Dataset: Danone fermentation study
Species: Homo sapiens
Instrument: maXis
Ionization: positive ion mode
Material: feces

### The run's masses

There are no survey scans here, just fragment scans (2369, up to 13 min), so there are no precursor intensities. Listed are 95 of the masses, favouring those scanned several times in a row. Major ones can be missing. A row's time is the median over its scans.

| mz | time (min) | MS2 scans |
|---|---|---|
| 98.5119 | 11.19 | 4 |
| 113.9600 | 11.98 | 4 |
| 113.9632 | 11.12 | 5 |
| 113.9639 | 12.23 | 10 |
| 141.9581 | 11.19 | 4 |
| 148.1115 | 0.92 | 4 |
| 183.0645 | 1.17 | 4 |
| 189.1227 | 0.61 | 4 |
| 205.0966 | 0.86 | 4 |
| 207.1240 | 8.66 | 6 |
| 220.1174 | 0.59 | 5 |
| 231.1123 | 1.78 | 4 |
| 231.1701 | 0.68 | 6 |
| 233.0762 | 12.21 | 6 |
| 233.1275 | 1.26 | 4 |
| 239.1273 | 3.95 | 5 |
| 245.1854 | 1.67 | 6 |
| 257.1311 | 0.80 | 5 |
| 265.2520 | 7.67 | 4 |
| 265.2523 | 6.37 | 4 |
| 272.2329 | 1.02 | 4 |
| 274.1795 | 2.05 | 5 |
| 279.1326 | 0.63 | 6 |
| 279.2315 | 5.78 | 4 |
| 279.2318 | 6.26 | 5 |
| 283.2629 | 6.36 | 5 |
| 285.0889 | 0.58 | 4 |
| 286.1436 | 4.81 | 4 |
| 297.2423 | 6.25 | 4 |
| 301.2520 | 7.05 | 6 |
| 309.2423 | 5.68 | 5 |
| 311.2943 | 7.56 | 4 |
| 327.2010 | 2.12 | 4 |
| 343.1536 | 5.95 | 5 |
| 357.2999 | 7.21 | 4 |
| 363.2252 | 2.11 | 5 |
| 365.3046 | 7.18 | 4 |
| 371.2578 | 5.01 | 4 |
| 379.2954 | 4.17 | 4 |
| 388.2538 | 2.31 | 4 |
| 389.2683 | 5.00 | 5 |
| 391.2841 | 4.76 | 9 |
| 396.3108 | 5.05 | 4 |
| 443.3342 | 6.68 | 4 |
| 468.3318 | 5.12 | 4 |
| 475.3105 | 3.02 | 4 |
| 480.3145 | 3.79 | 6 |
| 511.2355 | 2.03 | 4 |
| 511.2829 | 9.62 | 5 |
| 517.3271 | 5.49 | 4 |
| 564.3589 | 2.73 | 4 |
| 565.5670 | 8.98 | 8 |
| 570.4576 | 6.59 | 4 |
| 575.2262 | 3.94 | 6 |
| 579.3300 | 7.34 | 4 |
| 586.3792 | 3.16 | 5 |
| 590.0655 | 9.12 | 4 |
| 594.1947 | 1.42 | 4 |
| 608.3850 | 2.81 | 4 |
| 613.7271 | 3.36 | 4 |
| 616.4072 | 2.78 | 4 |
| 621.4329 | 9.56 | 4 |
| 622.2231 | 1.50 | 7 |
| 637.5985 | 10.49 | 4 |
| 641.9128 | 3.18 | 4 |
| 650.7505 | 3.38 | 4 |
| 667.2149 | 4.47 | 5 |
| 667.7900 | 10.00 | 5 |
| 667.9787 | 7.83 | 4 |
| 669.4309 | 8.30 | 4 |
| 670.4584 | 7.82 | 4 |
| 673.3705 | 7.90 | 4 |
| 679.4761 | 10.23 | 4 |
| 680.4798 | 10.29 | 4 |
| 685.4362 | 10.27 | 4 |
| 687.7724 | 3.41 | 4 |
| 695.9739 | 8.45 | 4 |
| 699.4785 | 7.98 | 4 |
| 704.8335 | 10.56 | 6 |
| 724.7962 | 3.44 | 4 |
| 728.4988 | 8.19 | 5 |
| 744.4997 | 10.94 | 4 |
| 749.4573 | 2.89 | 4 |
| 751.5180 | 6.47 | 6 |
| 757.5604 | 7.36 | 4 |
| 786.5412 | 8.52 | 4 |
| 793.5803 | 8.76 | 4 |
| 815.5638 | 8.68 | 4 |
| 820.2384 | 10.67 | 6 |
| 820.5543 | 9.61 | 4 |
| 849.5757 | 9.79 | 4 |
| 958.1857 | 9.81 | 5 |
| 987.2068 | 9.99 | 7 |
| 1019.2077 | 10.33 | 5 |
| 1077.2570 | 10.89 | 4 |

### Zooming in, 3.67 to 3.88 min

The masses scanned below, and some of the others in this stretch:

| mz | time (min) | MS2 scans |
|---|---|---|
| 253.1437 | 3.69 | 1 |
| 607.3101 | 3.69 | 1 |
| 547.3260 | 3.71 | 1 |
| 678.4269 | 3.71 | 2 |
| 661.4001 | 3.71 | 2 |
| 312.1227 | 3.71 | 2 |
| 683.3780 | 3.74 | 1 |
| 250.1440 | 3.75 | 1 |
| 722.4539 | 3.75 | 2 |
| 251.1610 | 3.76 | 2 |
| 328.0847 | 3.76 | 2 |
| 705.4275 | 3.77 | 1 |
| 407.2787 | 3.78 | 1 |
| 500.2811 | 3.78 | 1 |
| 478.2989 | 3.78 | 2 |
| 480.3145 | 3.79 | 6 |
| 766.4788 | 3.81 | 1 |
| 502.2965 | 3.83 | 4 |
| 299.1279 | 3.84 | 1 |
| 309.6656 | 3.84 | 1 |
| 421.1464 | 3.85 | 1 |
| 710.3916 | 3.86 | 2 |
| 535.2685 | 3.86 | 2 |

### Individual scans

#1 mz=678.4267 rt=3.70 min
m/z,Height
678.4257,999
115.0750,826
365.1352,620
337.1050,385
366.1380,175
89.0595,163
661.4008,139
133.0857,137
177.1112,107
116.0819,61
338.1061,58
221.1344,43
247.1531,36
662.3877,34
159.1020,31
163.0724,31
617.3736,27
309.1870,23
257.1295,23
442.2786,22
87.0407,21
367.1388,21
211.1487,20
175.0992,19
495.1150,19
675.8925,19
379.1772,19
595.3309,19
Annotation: Mass differences fit NH3 to 661.4008. Ion formula probably C30H64NO15+. Another ion of the same compound would help confirm this.

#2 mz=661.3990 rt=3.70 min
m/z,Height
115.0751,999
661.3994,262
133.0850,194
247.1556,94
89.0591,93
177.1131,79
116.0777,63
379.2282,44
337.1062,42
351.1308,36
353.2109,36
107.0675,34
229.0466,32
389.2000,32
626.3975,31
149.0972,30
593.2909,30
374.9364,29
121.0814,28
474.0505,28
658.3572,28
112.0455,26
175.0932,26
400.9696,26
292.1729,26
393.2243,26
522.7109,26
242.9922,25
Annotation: Ion C30H61O15+, likely [M+H]+ of C30H60O15; structure open.
Structure candidates for C30H60O15 [M+H]+, most likely first:
32% C1COCCOCCOCCOCCOCCOCCOCCOCCOCCOCCOCCOCCOCCOCCO1
14% CC1(C)OCC(COCCOCCOCCOCCOCCOCCOCCOCCOCCOCCOCCOCCO)O1
14% C1CCOCCOCCOCCOCCOCCOCCOOCCOCCOCCOCCOCCOCCOCCOC1
6% CC(C)(C)OC(=O)COCCOCCOCCOCCOCCOCCOCCOCCOCCOCCOCCOCCO
5% C=COCCOCCOCCOCCOCCOCCOCCOCCOCCOCCOCCOCCOCCOCCO
29% other

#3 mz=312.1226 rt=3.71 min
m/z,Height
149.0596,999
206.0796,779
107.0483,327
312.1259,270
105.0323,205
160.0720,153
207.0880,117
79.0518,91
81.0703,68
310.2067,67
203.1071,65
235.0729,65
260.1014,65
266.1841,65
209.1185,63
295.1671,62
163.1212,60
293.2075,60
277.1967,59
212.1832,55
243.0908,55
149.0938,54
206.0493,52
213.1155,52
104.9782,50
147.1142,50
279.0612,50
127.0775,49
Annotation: Assigned ions: 206.0796 C11H12NO3+, 149.0596 C9H9O2+. Composition C18H18NO4+; not identified further.

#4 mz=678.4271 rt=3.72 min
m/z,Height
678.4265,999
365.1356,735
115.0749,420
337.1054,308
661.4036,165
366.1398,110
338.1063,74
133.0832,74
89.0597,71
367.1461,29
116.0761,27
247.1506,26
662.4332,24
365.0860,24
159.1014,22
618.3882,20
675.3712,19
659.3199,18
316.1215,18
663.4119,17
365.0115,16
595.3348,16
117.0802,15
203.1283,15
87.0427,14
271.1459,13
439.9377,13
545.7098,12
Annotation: Appears at about the same time as scan 2, and the two masses fit one molecule, C30H60O15, as [M+H]+ there and [M+NH4]+ here. That would make the ion C30H64NO15+.

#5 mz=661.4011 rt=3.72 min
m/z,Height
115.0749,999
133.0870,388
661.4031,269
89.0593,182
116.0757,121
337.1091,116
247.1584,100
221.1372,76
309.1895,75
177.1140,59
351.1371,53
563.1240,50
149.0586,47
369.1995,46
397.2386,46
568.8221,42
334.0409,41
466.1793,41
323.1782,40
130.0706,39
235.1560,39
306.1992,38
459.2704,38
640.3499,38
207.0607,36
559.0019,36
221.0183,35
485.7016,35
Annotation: Ion C30H61O15+, likely [M+H]+ of C30H60O15; structure open. This scan alone may not settle the call.
Structure candidates for C30H60O15 [M+H]+, most likely first:
23% C1COCCOCCOCCOCCOCCOCCOCCOCCOCCOCCOCCOCCOCCOCCO1
10% CC1(C)OCC(COCCOCCOCCOCCOCCOCCOCCOCCOCCOCCOCCOCCO)O1
10% C1CCOCCOCCOCCOCCOCCOCCOOCCOCCOCCOCCOCCOCCOCCOC1
5% CC(C)(C)OC(=O)COCCOCCOCCOCCOCCOCCOCCOCCOCCOCCOCCOCCO
3% C=COCCOCCOCCOCCOCCOCCOCCOCCOCCOCCOCCOCCOCCOCCO
49% other

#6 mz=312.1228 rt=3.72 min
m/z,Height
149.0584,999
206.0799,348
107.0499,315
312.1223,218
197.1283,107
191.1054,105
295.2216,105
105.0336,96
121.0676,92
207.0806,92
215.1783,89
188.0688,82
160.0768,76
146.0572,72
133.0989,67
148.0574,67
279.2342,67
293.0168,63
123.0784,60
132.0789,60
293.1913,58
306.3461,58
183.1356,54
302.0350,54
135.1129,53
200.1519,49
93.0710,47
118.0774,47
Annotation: Ion C18H18NO4+, likely [M+H]+ of C18H17NO4; structure open.

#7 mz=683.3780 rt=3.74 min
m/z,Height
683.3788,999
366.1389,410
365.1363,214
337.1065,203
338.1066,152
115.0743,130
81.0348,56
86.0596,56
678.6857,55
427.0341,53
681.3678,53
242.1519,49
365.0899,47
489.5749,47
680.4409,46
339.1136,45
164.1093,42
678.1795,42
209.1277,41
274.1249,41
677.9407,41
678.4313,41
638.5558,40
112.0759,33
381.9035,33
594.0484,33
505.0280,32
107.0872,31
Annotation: Ion formula probably C30H60NaO15+. Another ion of the same compound would help confirm this.

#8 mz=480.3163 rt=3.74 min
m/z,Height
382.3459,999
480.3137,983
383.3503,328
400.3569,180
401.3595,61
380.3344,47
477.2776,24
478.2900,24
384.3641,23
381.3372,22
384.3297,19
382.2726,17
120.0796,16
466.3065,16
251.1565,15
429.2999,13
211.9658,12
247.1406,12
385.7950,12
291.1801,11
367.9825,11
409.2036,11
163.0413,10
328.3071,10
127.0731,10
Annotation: Ion C27H46NO4S+, likely [M+H]+ of C27H45NO4S; structure open. Class: Steroids and steroid derivatives.

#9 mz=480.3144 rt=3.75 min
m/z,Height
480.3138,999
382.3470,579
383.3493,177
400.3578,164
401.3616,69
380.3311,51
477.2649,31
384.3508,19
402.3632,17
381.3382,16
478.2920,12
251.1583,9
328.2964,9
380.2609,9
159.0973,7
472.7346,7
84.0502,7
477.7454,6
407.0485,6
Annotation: Mass differences fit SO3 to 400.3578. Peaks explained: 400.3578 C27H46NO+, 382.3470 C27H44N+. Ion C27H46NO4S+, likely [M+H]+ of C27H45NO4S; structure open.

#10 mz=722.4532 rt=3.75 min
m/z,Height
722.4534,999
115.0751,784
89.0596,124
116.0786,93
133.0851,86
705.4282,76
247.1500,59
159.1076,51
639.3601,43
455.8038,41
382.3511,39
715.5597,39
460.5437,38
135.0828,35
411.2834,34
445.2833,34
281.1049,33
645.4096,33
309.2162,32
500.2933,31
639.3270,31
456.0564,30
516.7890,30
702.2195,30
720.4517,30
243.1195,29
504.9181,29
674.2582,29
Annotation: Small ions: 115.0751 C6H11O2+, 89.0596 C4H9O2+. Formula: undetermined. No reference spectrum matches.

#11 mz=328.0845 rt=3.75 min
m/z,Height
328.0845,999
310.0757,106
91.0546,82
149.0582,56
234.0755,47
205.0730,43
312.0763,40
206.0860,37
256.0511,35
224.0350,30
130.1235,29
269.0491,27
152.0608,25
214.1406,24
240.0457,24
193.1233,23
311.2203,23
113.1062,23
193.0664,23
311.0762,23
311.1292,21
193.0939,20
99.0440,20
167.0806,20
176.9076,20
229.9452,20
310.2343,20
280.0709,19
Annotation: Small ions: 113.1062 C6H13N2+, 99.0440 C5H7O2+, 91.0546 C7H7+. Formula: undetermined. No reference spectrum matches.

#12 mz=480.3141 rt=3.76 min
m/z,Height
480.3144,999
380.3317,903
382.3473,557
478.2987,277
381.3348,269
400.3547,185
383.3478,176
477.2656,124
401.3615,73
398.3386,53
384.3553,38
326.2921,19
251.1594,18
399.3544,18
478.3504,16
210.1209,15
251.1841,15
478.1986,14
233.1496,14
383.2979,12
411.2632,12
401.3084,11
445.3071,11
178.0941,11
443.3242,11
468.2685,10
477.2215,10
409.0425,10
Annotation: Mass differences fit SO3 to 400.3547. Ion C27H46NO4S+, likely [M+H]+ of C27H45NO4S; structure open. Class: Steroids and steroid derivatives. This scan alone may not settle the call.

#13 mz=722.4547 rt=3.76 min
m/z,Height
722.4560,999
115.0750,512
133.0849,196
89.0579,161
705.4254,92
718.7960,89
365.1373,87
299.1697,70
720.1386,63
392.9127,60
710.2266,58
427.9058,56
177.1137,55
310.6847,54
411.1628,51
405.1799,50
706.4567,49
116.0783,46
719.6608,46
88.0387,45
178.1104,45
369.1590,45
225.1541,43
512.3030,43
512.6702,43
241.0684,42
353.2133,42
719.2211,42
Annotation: Mass differences fit NH3 to 705.4254. Small ions: 115.0750 C6H11O2+, 88.0387 C3H6NO2+. Formula: undetermined. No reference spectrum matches.

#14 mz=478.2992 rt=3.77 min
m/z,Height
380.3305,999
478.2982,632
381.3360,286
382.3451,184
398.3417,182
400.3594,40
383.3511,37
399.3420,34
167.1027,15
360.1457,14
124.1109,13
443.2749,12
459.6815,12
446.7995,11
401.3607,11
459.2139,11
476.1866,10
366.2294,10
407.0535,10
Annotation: Mass differences fit SO3 to 398.3417. Ion formula probably C27H44NO4S+. Class: Steroids and steroid derivatives.

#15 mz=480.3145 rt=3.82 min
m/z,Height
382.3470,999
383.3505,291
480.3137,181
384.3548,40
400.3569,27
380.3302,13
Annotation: Ion C27H46NO4S+, likely [M+H]+ of C27H45NO4S; structure open.

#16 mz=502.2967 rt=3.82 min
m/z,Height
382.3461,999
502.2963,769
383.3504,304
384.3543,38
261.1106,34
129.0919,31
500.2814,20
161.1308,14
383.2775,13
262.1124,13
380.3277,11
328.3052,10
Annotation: Appears at about the same time as scan 8, and together they fit one molecule, C27H45NO4S, as [M+H]+ there and [M+Na]+ here. The ion is then C27H45NNaO4S+.

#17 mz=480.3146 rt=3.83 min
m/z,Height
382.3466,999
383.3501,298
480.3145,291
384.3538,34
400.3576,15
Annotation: Ion C27H46NO4S+, likely [M+H]+ of C27H45NO4S; structure open.

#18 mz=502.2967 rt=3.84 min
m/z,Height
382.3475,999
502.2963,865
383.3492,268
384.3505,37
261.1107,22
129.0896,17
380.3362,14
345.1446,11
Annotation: Appears at about the same time as scan 8, and together they fit one molecule, C27H45NO4S, as [M+H]+ there and [M+Na]+ here. The ion is then C27H45NNaO4S+.

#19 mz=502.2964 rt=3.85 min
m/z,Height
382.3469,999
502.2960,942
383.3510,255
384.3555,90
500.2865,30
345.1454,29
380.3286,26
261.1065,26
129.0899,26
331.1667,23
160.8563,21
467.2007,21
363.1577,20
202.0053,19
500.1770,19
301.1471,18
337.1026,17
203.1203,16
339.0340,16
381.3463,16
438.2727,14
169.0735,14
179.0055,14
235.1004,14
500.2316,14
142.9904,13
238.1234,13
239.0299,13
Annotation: Appears at about the same time as scan 8, and together they fit one molecule, C27H45NO4S, as [M+H]+ there and [M+Na]+ here. The ion is then C27H45NNaO4S+.

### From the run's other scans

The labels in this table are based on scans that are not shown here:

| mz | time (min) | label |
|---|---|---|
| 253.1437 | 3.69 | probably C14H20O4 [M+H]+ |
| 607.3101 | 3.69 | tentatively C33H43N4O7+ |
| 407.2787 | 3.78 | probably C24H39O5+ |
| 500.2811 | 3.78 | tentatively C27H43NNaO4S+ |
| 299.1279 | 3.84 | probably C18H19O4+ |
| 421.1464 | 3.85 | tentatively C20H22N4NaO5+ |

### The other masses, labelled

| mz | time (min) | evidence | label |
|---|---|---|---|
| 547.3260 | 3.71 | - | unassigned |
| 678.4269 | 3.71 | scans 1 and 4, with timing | probably [M+NH4]+ of the molecule that gives 661.4001 (C30H60O15), in a PEG-type series, so probably a contaminant |
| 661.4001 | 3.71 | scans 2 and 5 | probably C30H60O15 [M+H]+, in a PEG-type series, so probably a contaminant |
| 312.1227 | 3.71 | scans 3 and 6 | probably C18H17NO4 [M+H]+ |
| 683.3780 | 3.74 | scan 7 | tentatively C30H60NaO15+ |
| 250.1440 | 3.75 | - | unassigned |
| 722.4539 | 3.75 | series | likely a PEG-type polymer or detergent, in a series with steps of C2H4O |
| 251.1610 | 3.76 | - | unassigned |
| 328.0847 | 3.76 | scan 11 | unassigned |
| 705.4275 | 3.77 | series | likely a PEG-type polymer or detergent, in a series with steps of C2H4O |
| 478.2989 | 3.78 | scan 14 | tentatively C27H44NO4S+ |
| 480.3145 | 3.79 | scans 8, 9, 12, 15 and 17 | probably C27H45NO4S [M+H]+ |
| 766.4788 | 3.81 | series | likely a PEG-type polymer or detergent, in a series with steps of C2H4O |
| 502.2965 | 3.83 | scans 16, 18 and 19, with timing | probably [M+Na]+ of the molecule that gives 480.3145 (C27H45NO4S) |
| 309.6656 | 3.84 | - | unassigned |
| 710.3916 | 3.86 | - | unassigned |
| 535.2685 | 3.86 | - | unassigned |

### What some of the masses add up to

- At 3.71 min, 2 masses probably come from one molecule, C30H60O15, in a PEG-type series, so probably a contaminant: 661.4001 [M+H]+ and 678.4269 [M+NH4]+.
- At 3.79 min, 2 masses probably come from one molecule, C27H45NO4S: 480.3145 [M+H]+ and 502.2965 [M+Na]+.